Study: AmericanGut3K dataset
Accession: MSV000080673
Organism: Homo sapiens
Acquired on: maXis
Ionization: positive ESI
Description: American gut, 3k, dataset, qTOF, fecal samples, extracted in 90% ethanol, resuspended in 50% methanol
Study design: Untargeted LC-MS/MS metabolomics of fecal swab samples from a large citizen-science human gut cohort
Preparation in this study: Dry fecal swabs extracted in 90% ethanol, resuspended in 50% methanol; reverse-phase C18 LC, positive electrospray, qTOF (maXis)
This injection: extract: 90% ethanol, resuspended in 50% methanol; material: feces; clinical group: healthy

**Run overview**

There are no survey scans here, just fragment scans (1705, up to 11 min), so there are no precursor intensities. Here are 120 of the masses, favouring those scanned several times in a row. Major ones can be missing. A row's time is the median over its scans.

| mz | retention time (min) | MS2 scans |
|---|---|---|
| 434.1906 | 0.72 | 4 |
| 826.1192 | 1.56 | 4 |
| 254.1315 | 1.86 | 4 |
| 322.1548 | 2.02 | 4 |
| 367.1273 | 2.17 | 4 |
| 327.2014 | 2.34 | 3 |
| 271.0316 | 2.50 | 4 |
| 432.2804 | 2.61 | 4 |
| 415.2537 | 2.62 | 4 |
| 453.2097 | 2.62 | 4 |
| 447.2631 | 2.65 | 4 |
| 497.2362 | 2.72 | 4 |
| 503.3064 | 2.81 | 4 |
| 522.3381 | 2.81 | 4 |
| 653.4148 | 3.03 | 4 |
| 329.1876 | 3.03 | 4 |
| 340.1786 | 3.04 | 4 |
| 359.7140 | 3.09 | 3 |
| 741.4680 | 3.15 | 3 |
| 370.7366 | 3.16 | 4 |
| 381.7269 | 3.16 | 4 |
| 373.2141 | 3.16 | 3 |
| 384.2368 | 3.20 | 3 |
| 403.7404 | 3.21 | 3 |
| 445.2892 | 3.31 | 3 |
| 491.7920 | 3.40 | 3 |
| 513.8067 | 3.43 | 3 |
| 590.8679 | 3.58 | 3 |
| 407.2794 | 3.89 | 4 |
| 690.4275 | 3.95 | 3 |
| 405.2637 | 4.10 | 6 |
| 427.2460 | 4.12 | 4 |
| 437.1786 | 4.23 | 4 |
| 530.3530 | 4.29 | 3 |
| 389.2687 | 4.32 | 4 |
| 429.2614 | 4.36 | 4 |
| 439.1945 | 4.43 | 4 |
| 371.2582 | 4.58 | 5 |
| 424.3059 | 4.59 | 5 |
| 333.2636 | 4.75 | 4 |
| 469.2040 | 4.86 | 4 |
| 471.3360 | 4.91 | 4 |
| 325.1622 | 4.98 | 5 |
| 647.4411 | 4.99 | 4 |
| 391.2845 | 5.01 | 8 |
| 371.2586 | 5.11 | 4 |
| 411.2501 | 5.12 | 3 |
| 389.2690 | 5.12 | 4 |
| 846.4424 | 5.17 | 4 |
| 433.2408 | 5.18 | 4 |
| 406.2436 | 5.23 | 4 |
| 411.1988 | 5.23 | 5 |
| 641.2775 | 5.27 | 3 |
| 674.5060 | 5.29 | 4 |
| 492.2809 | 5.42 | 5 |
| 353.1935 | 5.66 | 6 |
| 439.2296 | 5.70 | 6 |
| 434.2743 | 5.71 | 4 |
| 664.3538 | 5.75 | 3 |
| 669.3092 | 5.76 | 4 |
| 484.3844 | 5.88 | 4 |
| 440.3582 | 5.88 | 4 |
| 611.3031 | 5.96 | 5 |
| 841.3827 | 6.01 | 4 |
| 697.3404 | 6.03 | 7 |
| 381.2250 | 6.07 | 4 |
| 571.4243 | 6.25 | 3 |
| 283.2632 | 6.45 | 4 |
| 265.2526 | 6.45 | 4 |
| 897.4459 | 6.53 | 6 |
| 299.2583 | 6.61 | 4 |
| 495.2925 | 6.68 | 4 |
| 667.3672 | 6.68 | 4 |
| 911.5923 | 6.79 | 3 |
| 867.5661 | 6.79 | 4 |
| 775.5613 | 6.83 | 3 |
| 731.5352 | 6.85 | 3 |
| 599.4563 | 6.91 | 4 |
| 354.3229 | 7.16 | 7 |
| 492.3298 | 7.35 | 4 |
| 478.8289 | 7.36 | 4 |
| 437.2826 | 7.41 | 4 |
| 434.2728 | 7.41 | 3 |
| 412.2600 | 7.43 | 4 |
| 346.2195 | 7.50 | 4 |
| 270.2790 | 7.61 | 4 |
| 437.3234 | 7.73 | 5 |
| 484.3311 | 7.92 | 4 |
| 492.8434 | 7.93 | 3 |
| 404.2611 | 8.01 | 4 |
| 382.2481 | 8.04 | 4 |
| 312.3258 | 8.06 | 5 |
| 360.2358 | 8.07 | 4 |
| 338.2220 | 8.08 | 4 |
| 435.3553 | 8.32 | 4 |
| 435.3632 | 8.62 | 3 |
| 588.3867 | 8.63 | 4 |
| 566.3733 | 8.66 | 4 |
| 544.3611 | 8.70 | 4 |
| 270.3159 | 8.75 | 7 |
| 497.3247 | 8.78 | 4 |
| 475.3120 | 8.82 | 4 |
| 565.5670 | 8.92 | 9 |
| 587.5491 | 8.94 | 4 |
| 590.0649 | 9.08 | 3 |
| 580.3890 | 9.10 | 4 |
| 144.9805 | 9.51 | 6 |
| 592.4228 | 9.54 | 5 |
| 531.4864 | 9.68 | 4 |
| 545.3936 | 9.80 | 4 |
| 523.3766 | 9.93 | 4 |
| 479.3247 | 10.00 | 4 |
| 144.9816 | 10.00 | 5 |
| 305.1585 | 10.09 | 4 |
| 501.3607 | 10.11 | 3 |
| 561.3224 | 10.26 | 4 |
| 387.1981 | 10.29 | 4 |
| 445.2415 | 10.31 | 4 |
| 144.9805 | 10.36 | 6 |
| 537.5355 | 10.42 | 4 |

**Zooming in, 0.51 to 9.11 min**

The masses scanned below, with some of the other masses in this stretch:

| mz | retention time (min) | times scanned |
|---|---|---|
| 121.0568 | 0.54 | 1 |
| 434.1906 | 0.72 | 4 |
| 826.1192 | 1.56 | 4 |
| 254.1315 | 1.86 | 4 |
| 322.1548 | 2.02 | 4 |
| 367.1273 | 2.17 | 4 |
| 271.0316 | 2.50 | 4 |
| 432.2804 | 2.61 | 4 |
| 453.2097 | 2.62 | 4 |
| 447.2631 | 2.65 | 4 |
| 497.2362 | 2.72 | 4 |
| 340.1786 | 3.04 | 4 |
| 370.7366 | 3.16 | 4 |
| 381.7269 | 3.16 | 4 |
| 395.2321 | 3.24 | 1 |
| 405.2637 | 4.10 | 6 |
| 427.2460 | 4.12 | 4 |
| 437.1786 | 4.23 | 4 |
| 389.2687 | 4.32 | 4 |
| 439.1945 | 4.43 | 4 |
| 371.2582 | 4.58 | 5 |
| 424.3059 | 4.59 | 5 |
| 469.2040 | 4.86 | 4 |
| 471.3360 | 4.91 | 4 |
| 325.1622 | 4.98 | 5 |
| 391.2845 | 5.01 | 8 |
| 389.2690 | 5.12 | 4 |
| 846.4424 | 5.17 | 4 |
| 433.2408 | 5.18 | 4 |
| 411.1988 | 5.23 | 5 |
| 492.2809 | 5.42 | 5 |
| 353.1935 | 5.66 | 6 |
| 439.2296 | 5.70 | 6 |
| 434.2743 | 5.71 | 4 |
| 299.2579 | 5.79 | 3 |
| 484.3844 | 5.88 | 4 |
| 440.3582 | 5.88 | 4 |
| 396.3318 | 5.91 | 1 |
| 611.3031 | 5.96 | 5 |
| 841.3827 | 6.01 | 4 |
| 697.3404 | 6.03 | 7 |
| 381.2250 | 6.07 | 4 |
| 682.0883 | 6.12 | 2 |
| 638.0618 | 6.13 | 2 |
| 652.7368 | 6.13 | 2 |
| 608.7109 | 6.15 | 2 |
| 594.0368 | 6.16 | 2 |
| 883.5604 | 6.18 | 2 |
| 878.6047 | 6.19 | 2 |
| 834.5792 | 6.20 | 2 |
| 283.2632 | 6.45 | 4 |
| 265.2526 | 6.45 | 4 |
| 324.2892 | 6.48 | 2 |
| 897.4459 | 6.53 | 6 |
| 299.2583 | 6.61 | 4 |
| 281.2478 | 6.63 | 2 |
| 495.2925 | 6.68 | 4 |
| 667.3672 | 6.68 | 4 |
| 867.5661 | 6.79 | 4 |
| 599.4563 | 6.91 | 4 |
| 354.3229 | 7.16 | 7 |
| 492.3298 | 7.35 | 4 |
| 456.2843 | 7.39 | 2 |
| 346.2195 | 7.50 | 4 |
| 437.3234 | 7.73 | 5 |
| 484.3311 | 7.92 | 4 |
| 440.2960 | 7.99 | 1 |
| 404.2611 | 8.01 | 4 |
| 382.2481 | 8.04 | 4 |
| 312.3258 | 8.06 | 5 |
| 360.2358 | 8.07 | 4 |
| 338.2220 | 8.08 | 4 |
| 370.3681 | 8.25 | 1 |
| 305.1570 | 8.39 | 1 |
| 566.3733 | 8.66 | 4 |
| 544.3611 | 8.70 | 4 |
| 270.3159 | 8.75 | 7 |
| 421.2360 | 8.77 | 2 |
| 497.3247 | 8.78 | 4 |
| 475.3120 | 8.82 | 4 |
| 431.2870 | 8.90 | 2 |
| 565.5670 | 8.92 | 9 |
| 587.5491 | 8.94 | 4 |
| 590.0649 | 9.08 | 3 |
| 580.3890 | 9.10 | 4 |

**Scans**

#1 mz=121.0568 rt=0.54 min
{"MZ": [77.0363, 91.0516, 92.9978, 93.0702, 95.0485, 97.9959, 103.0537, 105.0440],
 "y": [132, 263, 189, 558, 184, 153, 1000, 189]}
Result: Unassigned.

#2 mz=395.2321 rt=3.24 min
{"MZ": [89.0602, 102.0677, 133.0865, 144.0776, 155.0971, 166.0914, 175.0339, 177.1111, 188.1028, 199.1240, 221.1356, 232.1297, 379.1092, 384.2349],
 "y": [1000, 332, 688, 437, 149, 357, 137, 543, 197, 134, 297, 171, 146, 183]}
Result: Low-mass fragments fit 133.0865 C6H13O3+, 89.0602 C4H9O2+. Possible markers: 133.0865 (polyethylene glycol unit), 89.0602 (polyethylene glycol unit).

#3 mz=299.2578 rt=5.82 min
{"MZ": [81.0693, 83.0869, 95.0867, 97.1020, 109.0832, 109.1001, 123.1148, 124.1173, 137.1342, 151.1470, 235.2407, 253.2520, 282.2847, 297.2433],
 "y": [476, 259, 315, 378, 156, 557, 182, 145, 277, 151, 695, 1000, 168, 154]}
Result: The ion is C18H35O3+. May be an in-source fragment.
Annotated peaks:
m/z 81.0693 C6H9+
m/z 97.1020 C7H13+
m/z 109.1001 C8H13+
m/z 151.1470 C11H19+
m/z 235.2407 C17H31+
m/z 253.2520 C17H33O+

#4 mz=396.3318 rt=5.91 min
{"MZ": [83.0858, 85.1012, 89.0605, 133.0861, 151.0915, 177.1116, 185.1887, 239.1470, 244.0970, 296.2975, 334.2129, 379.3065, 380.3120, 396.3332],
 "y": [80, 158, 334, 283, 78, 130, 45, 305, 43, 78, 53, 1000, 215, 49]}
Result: Likely formula C20H42O6 ([M+NH4]+, ion C20H46NO6+). Class: Organooxygen compounds.
Annotated peaks:
m/z 83.0858 C6H11+
m/z 85.1012 C6H13+
m/z 89.0605 C4H9O2+
m/z 133.0861 C6H13O3+
m/z 177.1116 C8H17O4+
m/z 185.1887 C12H25O+
m/z 239.1470 C10H23O6+
m/z 379.3065 C20H43O6+
m/z 396.3332 C20H46NO6+ (precursor)
Possible structures for C20H42O6 [M+NH4]+ (probability):
2-[2-[2-[2-(2-decoxyethoxy)ethoxy]ethoxy]ethoxy]ethanol, CCCCCCCCCCOCCOCCOCCOCCOCCO (0.35)
CC(C)CCCCCCCOCCOCCOCCOCCOCCO (0.11)
CCCCCCC(C)CCOCCOCCOCCOCCOCCO (0.05)
CCCCC(C)CCCCOCCOCCOCCOCCOCCO (0.05)
CCCCCCCC(C)COCCOCCOCCOCCOCCO (0.05)
something else (0.39)

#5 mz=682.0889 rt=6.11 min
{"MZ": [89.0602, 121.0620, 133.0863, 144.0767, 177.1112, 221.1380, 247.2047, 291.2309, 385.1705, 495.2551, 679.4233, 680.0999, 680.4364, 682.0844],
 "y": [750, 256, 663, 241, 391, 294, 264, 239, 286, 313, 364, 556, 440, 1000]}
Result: Low-mass fragments fit 133.0863 C6H13O3+, 89.0602 C4H9O2+. Possible markers: 133.0863 (polyethylene glycol unit), 89.0602 (polyethylene glycol unit).

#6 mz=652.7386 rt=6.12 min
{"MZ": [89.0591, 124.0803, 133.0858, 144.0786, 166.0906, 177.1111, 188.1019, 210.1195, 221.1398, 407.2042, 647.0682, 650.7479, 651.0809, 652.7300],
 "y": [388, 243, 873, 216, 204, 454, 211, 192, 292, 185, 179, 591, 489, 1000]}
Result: Low-mass fragments fit 89.0591 C4H9O2+. Possible markers: 89.0591 (polyethylene glycol unit).

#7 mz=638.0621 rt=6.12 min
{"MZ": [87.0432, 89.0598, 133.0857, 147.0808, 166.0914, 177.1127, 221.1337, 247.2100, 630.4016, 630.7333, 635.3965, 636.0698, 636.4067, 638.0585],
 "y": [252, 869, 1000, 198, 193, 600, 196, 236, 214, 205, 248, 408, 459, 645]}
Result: Low-mass fragments fit 89.0598 C4H9O2+, 87.0432 C4H7O2+. Possible markers: 89.0598 (polyethylene glycol unit).

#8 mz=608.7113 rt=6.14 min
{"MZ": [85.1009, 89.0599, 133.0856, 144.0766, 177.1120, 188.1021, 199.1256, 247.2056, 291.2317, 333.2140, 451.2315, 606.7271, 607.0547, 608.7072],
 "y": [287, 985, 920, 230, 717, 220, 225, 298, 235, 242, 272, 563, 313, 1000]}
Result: Low-mass fragments fit 89.0599 C4H9O2+, 85.1009 C6H13+. Possible markers: 89.0599 (polyethylene glycol unit).

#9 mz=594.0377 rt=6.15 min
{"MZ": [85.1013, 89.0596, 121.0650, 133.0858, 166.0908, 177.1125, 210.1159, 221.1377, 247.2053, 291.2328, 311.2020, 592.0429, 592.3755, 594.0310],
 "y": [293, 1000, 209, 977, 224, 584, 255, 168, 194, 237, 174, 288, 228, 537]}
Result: Low-mass fragments fit 121.0650 C8H9O+, 89.0596 C4H9O2+, 85.1013 C6H13+. Possible markers: 89.0596 (polyethylene glycol unit).

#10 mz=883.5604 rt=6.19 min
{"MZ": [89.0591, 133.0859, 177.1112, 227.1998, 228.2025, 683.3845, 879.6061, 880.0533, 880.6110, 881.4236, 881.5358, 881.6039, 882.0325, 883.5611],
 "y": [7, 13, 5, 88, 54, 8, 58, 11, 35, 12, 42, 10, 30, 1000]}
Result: Tentatively CCCCCCCCCCCC(=O)OCCOCCOCCOCCOCCOCCOCCOCCOCCOCCOCCOCCOCCOCCOCCO or a related isomer (C42H84O17, [M+Na]+).

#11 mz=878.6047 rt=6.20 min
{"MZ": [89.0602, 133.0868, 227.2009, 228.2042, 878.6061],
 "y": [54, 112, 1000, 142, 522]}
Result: Comes out with scan 10, and the two masses fit one molecule, C42H84O17, as [M+Na]+ there and [M+NH4]+ here. [M+NH4]+ of C42H84O17; probably CCCCCCCCCCCC(=O)OCCOCCOCCOCCOCCOCCOCCOCCOCCOCCOCCOCCOCCOCCOCCO or a near isomer. Class: Fatty Acyls.
Annotated peaks:
m/z 89.0602 C4H9O2+
m/z 227.2009 C14H27O2+
m/z 878.6061 C42H88NO17+ (precursor)

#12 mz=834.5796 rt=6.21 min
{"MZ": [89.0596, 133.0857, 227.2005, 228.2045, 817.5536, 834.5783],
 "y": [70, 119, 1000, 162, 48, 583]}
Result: [M+NH4]+ of C40H80O16; probably CCCCCCCCCCCC(=O)OCCOCCOCCOCCOCCOCCOCCOCCOCCOCCOCCOCCOCCOCCO or a near isomer. Class: Fatty Acyls.
Annotated peaks:
m/z 89.0596 C4H9O2+
m/z 133.0857 C6H13O3+
m/z 227.2005 C14H27O2+
m/z 817.5536 C40H81O16+
m/z 834.5783 C40H84NO16+ (precursor)

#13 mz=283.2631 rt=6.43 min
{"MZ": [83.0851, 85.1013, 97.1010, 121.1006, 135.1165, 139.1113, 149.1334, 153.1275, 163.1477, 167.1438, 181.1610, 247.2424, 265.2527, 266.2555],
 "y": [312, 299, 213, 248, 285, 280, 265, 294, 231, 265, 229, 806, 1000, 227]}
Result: The ion is C18H35O2+.
Annotated peaks:
m/z 83.0851 C6H11+
m/z 85.1013 C6H13+
m/z 97.1010 C7H13+
m/z 121.1006 C9H13+
m/z 135.1165 C10H15+
m/z 139.1113 C9H15O+
m/z 153.1275 C10H17O+
m/z 247.2424 C18H31+
m/z 265.2527 C18H33O+

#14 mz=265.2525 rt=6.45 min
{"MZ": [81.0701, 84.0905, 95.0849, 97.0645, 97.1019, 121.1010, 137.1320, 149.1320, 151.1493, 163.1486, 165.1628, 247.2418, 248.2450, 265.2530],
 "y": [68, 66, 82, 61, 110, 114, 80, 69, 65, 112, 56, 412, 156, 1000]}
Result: The ion is C18H33O+.
Annotated peaks:
m/z 81.0701 C6H9+
m/z 95.0849 C7H11+
m/z 97.0645 C6H9O+
m/z 97.1019 C7H13+
m/z 121.1010 C9H13+
m/z 137.1320 C10H17+
m/z 149.1320 C11H17+
m/z 163.1486 C12H19+
m/z 165.1628 C12H21+
m/z 247.2418 C18H31+
m/z 265.2530 C18H33O+ (precursor)

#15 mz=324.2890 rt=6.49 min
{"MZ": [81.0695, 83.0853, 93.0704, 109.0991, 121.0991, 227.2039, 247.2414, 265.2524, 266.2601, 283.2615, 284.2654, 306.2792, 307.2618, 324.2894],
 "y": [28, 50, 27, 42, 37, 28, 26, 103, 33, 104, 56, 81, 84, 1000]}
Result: The ion is C20H38NO2+.
Annotated peaks:
m/z 81.0695 C6H9+
m/z 83.0853 C6H11+
m/z 93.0704 C7H9+
m/z 247.2414 C18H31+
m/z 265.2524 C18H33O+
m/z 283.2615 C18H35O2+
m/z 306.2792 C20H36NO+
m/z 307.2618 C20H35O2+
m/z 324.2894 C20H38NO2+ (precursor)

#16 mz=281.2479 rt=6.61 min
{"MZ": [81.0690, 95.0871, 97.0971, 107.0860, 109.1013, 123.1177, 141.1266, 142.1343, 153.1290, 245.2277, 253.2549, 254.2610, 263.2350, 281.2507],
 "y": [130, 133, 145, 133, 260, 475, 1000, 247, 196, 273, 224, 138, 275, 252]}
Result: The ion is C18H33O2+.
Annotated peaks:
m/z 81.0690 C6H9+
m/z 107.0860 C8H11+
m/z 109.1013 C8H13+
m/z 141.1266 C9H17O+
m/z 263.2350 C18H31O+

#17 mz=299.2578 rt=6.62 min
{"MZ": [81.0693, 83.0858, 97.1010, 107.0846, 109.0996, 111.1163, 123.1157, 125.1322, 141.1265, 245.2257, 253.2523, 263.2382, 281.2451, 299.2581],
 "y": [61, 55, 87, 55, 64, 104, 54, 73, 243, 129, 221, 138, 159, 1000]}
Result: The ion is C18H35O3+.
Annotated peaks:
m/z 81.0693 C6H9+
m/z 83.0858 C6H11+
m/z 97.1010 C7H13+
m/z 107.0846 C8H11+
m/z 111.1163 C8H15+
m/z 123.1157 C9H15+
m/z 125.1322 C9H17+
m/z 141.1265 C9H17O+
m/z 245.2257 C18H29+
m/z 253.2523 C17H33O+
m/z 281.2451 C18H33O2+
m/z 299.2581 C18H35O3+ (precursor)

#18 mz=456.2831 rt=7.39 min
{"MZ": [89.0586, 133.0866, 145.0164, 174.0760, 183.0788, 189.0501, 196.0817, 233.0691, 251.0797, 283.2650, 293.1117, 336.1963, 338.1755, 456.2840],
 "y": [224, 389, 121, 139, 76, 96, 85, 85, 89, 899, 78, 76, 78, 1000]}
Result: Low-mass fragments fit 133.0866 C6H13O3+, 89.0586 C4H9O2+. Possible markers: 133.0866 (polyethylene glycol unit), 89.0586 (polyethylene glycol unit).

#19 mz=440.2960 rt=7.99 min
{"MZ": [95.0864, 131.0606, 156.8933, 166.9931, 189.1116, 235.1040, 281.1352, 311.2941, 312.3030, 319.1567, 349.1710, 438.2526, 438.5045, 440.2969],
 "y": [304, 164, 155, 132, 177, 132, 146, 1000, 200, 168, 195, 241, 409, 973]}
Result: Unknown.

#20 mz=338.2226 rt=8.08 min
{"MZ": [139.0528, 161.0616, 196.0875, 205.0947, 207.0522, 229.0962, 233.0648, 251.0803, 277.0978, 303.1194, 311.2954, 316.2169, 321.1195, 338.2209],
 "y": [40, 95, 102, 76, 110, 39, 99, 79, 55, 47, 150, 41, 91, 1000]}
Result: Unknown.

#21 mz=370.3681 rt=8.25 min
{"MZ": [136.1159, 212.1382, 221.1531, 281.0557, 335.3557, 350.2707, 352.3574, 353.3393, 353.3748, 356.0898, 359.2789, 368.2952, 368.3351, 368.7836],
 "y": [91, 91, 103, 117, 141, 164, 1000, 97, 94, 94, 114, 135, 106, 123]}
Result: The ion is C23H48NO2+.
Annotated peaks:
m/z 352.3574 C23H46NO+
m/z 353.3393 C23H45O2+

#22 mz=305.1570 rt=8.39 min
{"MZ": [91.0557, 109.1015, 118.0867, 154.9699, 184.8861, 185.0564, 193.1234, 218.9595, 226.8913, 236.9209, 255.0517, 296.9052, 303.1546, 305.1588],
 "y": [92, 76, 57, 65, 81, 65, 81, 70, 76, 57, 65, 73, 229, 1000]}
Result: Low-mass fragments fit 118.0867 C5H12NO2+, 109.1015 C8H13+.

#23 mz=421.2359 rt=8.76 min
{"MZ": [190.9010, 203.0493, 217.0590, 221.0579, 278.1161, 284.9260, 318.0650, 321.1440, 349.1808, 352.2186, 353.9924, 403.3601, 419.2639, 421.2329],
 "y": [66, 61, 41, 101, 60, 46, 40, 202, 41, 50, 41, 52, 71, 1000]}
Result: Tentative composition C25H34NaO4+. Another ion of the same compound would help confirm this.

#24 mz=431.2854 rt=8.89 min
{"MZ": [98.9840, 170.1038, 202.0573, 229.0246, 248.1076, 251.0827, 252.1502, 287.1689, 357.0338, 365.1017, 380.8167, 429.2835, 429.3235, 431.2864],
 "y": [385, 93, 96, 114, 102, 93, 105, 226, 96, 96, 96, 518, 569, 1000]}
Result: Not annotated.

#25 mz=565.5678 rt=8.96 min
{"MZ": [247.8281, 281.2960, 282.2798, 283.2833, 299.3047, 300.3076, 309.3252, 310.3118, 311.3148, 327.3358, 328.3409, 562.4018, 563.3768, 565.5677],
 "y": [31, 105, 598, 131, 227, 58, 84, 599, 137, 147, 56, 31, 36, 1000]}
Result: [M+H]+ of C36H72N2O2; probably N-[2-(hexadecanoylamino)ethyl]octadecanamide, CCCCCCCCCCCCCCCCCC(=O)NCCNC(=O)CCCCCCCCCCCCCCC or a near isomer.
Annotated peaks:
m/z 281.2960 C18H37N2+
m/z 282.2798 C18H36NO+
m/z 299.3047 C18H39N2O+
m/z 309.3252 C20H41N2+
m/z 310.3118 C20H40NO+
m/z 327.3358 C20H43N2O+
m/z 565.5677 C36H73N2O2+ (precursor)

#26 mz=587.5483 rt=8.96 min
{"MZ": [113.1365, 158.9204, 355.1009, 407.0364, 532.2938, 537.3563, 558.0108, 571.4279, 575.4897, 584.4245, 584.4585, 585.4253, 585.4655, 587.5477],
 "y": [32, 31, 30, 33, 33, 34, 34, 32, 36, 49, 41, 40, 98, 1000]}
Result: Elutes with scan 25, and together they fit one molecule, C36H72N2O2, as [M+H]+ there and [M+Na]+ here. The ion is then C36H72N2NaO2+.

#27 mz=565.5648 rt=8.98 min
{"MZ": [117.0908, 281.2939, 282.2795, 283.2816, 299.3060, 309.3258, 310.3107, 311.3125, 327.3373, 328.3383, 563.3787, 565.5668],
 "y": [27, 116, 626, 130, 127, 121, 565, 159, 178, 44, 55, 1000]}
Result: [M+H]+ of C36H72N2O2; probably N-[2-(hexadecanoylamino)ethyl]octadecanamide, CCCCCCCCCCCCCCCCCC(=O)NCCNC(=O)CCCCCCCCCCCCCCC or a near isomer. Class: Fatty Acyls.
Annotated peaks:
m/z 117.0908 C6H13O2+
m/z 281.2939 C18H37N2+
m/z 282.2795 C18H36NO+
m/z 299.3060 C18H39N2O+
m/z 309.3258 C20H41N2+
m/z 310.3107 C20H40NO+
m/z 327.3373 C20H43N2O+
m/z 565.5668 C36H73N2O2+ (precursor)

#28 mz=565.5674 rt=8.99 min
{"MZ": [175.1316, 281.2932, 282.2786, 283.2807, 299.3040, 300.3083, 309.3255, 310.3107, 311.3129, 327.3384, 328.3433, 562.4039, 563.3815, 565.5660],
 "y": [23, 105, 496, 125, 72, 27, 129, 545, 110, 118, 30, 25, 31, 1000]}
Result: [M+H]+ of C36H72N2O2; probably N-[2-(hexadecanoylamino)ethyl]octadecanamide, CCCCCCCCCCCCCCCCCC(=O)NCCNC(=O)CCCCCCCCCCCCCCC or a near isomer. Class: Fatty Acyls.
Annotated peaks:
m/z 281.2932 C18H37N2+
m/z 282.2786 C18H36NO+
m/z 299.3040 C18H39N2O+
m/z 309.3255 C20H41N2+
m/z 310.3107 C20H40NO+
m/z 327.3384 C20H43N2O+
m/z 565.5660 C36H73N2O2+ (precursor)

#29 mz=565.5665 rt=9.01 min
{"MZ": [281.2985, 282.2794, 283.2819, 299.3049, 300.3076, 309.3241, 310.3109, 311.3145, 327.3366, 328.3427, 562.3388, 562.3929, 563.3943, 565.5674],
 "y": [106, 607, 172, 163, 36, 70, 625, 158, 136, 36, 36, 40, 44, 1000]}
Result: [M+H]+ of C36H72N2O2; probably N-[2-(hexadecanoylamino)ethyl]octadecanamide, CCCCCCCCCCCCCCCCCC(=O)NCCNC(=O)CCCCCCCCCCCCCCC or a near isomer.
Annotated peaks:
m/z 282.2794 C18H36NO+
m/z 299.3049 C18H39N2O+
m/z 309.3241 C20H41N2+
m/z 310.3109 C20H40NO+
m/z 327.3366 C20H43N2O+
m/z 565.5674 C36H73N2O2+ (precursor)

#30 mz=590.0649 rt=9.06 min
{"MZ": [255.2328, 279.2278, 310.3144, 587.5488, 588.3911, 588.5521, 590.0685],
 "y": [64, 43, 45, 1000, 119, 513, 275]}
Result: Likely inorganic or metal-containing ion. This scan alone may not settle the call.

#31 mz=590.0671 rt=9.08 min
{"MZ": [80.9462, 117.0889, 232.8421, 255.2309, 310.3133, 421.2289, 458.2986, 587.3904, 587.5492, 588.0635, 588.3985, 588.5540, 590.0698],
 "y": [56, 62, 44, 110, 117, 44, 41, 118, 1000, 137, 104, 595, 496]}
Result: Likely inorganic or metal-containing ion. This scan alone may not settle the call.

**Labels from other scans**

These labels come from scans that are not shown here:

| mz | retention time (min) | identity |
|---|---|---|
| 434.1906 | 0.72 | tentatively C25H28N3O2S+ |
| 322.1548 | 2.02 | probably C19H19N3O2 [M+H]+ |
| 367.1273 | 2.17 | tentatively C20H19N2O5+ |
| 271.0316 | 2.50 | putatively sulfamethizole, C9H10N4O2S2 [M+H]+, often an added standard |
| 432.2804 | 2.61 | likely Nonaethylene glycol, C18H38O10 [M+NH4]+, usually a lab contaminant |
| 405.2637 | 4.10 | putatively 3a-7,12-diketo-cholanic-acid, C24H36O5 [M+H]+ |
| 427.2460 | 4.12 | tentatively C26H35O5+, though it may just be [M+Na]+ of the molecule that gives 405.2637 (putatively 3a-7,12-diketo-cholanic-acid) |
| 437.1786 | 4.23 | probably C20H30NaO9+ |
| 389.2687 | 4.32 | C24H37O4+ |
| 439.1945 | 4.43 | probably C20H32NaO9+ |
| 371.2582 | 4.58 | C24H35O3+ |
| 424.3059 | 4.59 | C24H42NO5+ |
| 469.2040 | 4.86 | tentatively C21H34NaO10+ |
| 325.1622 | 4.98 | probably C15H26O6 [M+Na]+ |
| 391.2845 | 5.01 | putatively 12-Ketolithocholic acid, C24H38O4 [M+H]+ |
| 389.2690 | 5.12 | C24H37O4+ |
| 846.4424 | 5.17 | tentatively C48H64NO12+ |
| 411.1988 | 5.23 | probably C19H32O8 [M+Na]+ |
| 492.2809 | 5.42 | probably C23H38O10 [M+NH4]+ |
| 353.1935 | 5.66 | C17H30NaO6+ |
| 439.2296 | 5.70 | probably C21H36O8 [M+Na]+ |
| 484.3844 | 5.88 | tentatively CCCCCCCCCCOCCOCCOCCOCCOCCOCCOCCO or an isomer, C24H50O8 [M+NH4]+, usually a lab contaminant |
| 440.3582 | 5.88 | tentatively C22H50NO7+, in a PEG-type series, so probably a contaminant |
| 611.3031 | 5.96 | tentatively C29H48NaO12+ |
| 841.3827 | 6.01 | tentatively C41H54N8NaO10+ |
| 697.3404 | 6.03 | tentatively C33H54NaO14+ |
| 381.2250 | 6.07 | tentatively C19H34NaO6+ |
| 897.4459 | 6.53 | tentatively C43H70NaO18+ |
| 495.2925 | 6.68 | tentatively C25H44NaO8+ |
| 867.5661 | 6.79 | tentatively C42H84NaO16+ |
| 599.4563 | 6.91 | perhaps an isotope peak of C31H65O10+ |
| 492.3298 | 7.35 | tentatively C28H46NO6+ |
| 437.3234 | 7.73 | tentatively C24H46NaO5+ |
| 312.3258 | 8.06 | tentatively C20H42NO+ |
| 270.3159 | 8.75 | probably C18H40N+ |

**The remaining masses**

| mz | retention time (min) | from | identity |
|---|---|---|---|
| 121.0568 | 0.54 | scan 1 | unlabelled |
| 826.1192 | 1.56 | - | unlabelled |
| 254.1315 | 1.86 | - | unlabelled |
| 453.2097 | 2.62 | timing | probably [M+K]+ of the molecule that gives 432.2804 (likely Nonaethylene glycol), usually a lab contaminant |
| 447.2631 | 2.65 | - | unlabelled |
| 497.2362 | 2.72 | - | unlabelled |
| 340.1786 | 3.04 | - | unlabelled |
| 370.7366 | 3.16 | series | likely an ethoxylated polymer, in a series 44.026 Da apart in neutral mass |
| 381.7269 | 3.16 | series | likely an ethoxylated polymer, in a series 44.026 Da apart in neutral mass |
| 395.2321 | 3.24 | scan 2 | unlabelled |
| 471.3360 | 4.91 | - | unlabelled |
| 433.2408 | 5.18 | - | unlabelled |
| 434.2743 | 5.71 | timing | probably [M+NH4]+ of the molecule that gives 439.2296 (C21H36O8) |
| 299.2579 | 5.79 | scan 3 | C18H35O3+ |
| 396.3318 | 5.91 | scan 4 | probably C20H42O6 [M+NH4]+, in a PEG-type series, so probably a contaminant |
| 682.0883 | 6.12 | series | likely an ethoxylated polymer, in a series 44.026 Da apart in neutral mass |
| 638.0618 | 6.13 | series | likely an ethoxylated polymer, in a series 44.026 Da apart in neutral mass |
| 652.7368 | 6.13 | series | likely an ethoxylated polymer, in a series 44.026 Da apart in neutral mass |
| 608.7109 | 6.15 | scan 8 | unlabelled |
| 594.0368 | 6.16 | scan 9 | unlabelled |
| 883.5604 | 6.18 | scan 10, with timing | probably [M+Na]+ of the molecule that gives 878.6047 (C42H84O17), usually a lab contaminant |
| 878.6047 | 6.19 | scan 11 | likely CCCCCCCCCCCC(=O)OCCOCCOCCOCCOCCOCCOCCOCCOCCOCCOCCOCCOCCOCCOCCO or an isomer, C42H84O17 [M+NH4]+, usually a lab contaminant |
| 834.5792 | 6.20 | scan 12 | likely CCCCCCCCCCCC(=O)OCCOCCOCCOCCOCCOCCOCCOCCOCCOCCOCCOCCOCCOCCO or an isomer, C40H80O16 [M+NH4]+, usually a lab contaminant |
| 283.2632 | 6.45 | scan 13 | C18H35O2+ |
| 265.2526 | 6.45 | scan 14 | C18H33O+ |
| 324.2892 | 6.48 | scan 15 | C20H38NO2+ |
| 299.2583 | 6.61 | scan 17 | C18H35O3+ |
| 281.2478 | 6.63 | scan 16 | C18H33O2+ |
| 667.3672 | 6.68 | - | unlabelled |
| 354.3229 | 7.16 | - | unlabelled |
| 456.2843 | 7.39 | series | likely an ethoxylated polymer, in a series 44.026 Da apart in neutral mass |
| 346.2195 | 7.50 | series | likely an ethoxylated polymer, in a series 44.026 Da apart in neutral mass |
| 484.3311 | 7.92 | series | likely an ethoxylated polymer, in a series 44.026 Da apart in neutral mass |
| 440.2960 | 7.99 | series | likely an ethoxylated polymer, in a series 44.026 Da apart in neutral mass |
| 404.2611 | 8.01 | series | likely an ethoxylated polymer, in a series 44.026 Da apart in neutral mass |
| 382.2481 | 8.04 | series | likely an ethoxylated polymer, in a series 44.026 Da apart in neutral mass |
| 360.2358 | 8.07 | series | likely an ethoxylated polymer, in a series 44.026 Da apart in neutral mass |
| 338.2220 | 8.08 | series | likely an ethoxylated polymer, in a series 44.026 Da apart in neutral mass |
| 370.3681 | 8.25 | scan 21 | C23H48NO2+ |
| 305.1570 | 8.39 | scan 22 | unlabelled |
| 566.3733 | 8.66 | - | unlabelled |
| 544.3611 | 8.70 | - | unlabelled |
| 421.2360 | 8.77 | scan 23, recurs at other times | tentatively C25H34NaO4+ (perhaps background, or a peak's tail) |
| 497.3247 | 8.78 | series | likely an ethoxylated polymer, in a series 44.026 Da apart in neutral mass |
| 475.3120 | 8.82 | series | likely an ethoxylated polymer, in a series 44.026 Da apart in neutral mass |
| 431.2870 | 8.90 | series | likely an ethoxylated polymer, in a series 44.026 Da apart in neutral mass |
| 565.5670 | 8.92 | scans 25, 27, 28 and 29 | likely N-[2-(hexadecanoylamino)ethyl]octadecanamide or an isomer, C36H72N2O2 [M+H]+, usually a lab contaminant |
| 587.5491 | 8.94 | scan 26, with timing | probably [M+Na]+ of the molecule that gives 565.5670 (likely N-[2-(hexadecanoylamino)ethyl]octadecanamide or an isomer), usually a lab contaminant |
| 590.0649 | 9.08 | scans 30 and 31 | probably an inorganic or metal-containing ion |
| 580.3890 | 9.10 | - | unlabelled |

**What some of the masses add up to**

- At 2.61 min, 2 masses probably come from one molecule, likely Nonaethylene glycol (C18H38O10), usually a lab contaminant: 432.2804 [M+NH4]+ and 453.2097 [M+K]+.
- At 5.70 min, 2 masses probably come from one molecule, C21H36O8: 439.2296 [M+Na]+ and 434.2743 [M+NH4]+.
- At 6.19 min, 2 masses probably come from one molecule, likely CCCCCCCCCCCC(=O)OCCOCCOCCOCCOCCOCCOCCOCCOCCOCCOCCOCCOCCOCCOCCO or an isomer (C42H84O17), usually a lab contaminant: 878.6047 [M+NH4]+ and 883.5604 [M+Na]+.
- At 8.92 min, 2 masses probably come from one molecule, likely N-[2-(hexadecanoylamino)ethyl]octadecanamide or an isomer (C36H72N2O2), usually a lab contaminant: 565.5670 [M+H]+ and 587.5491 [M+Na]+.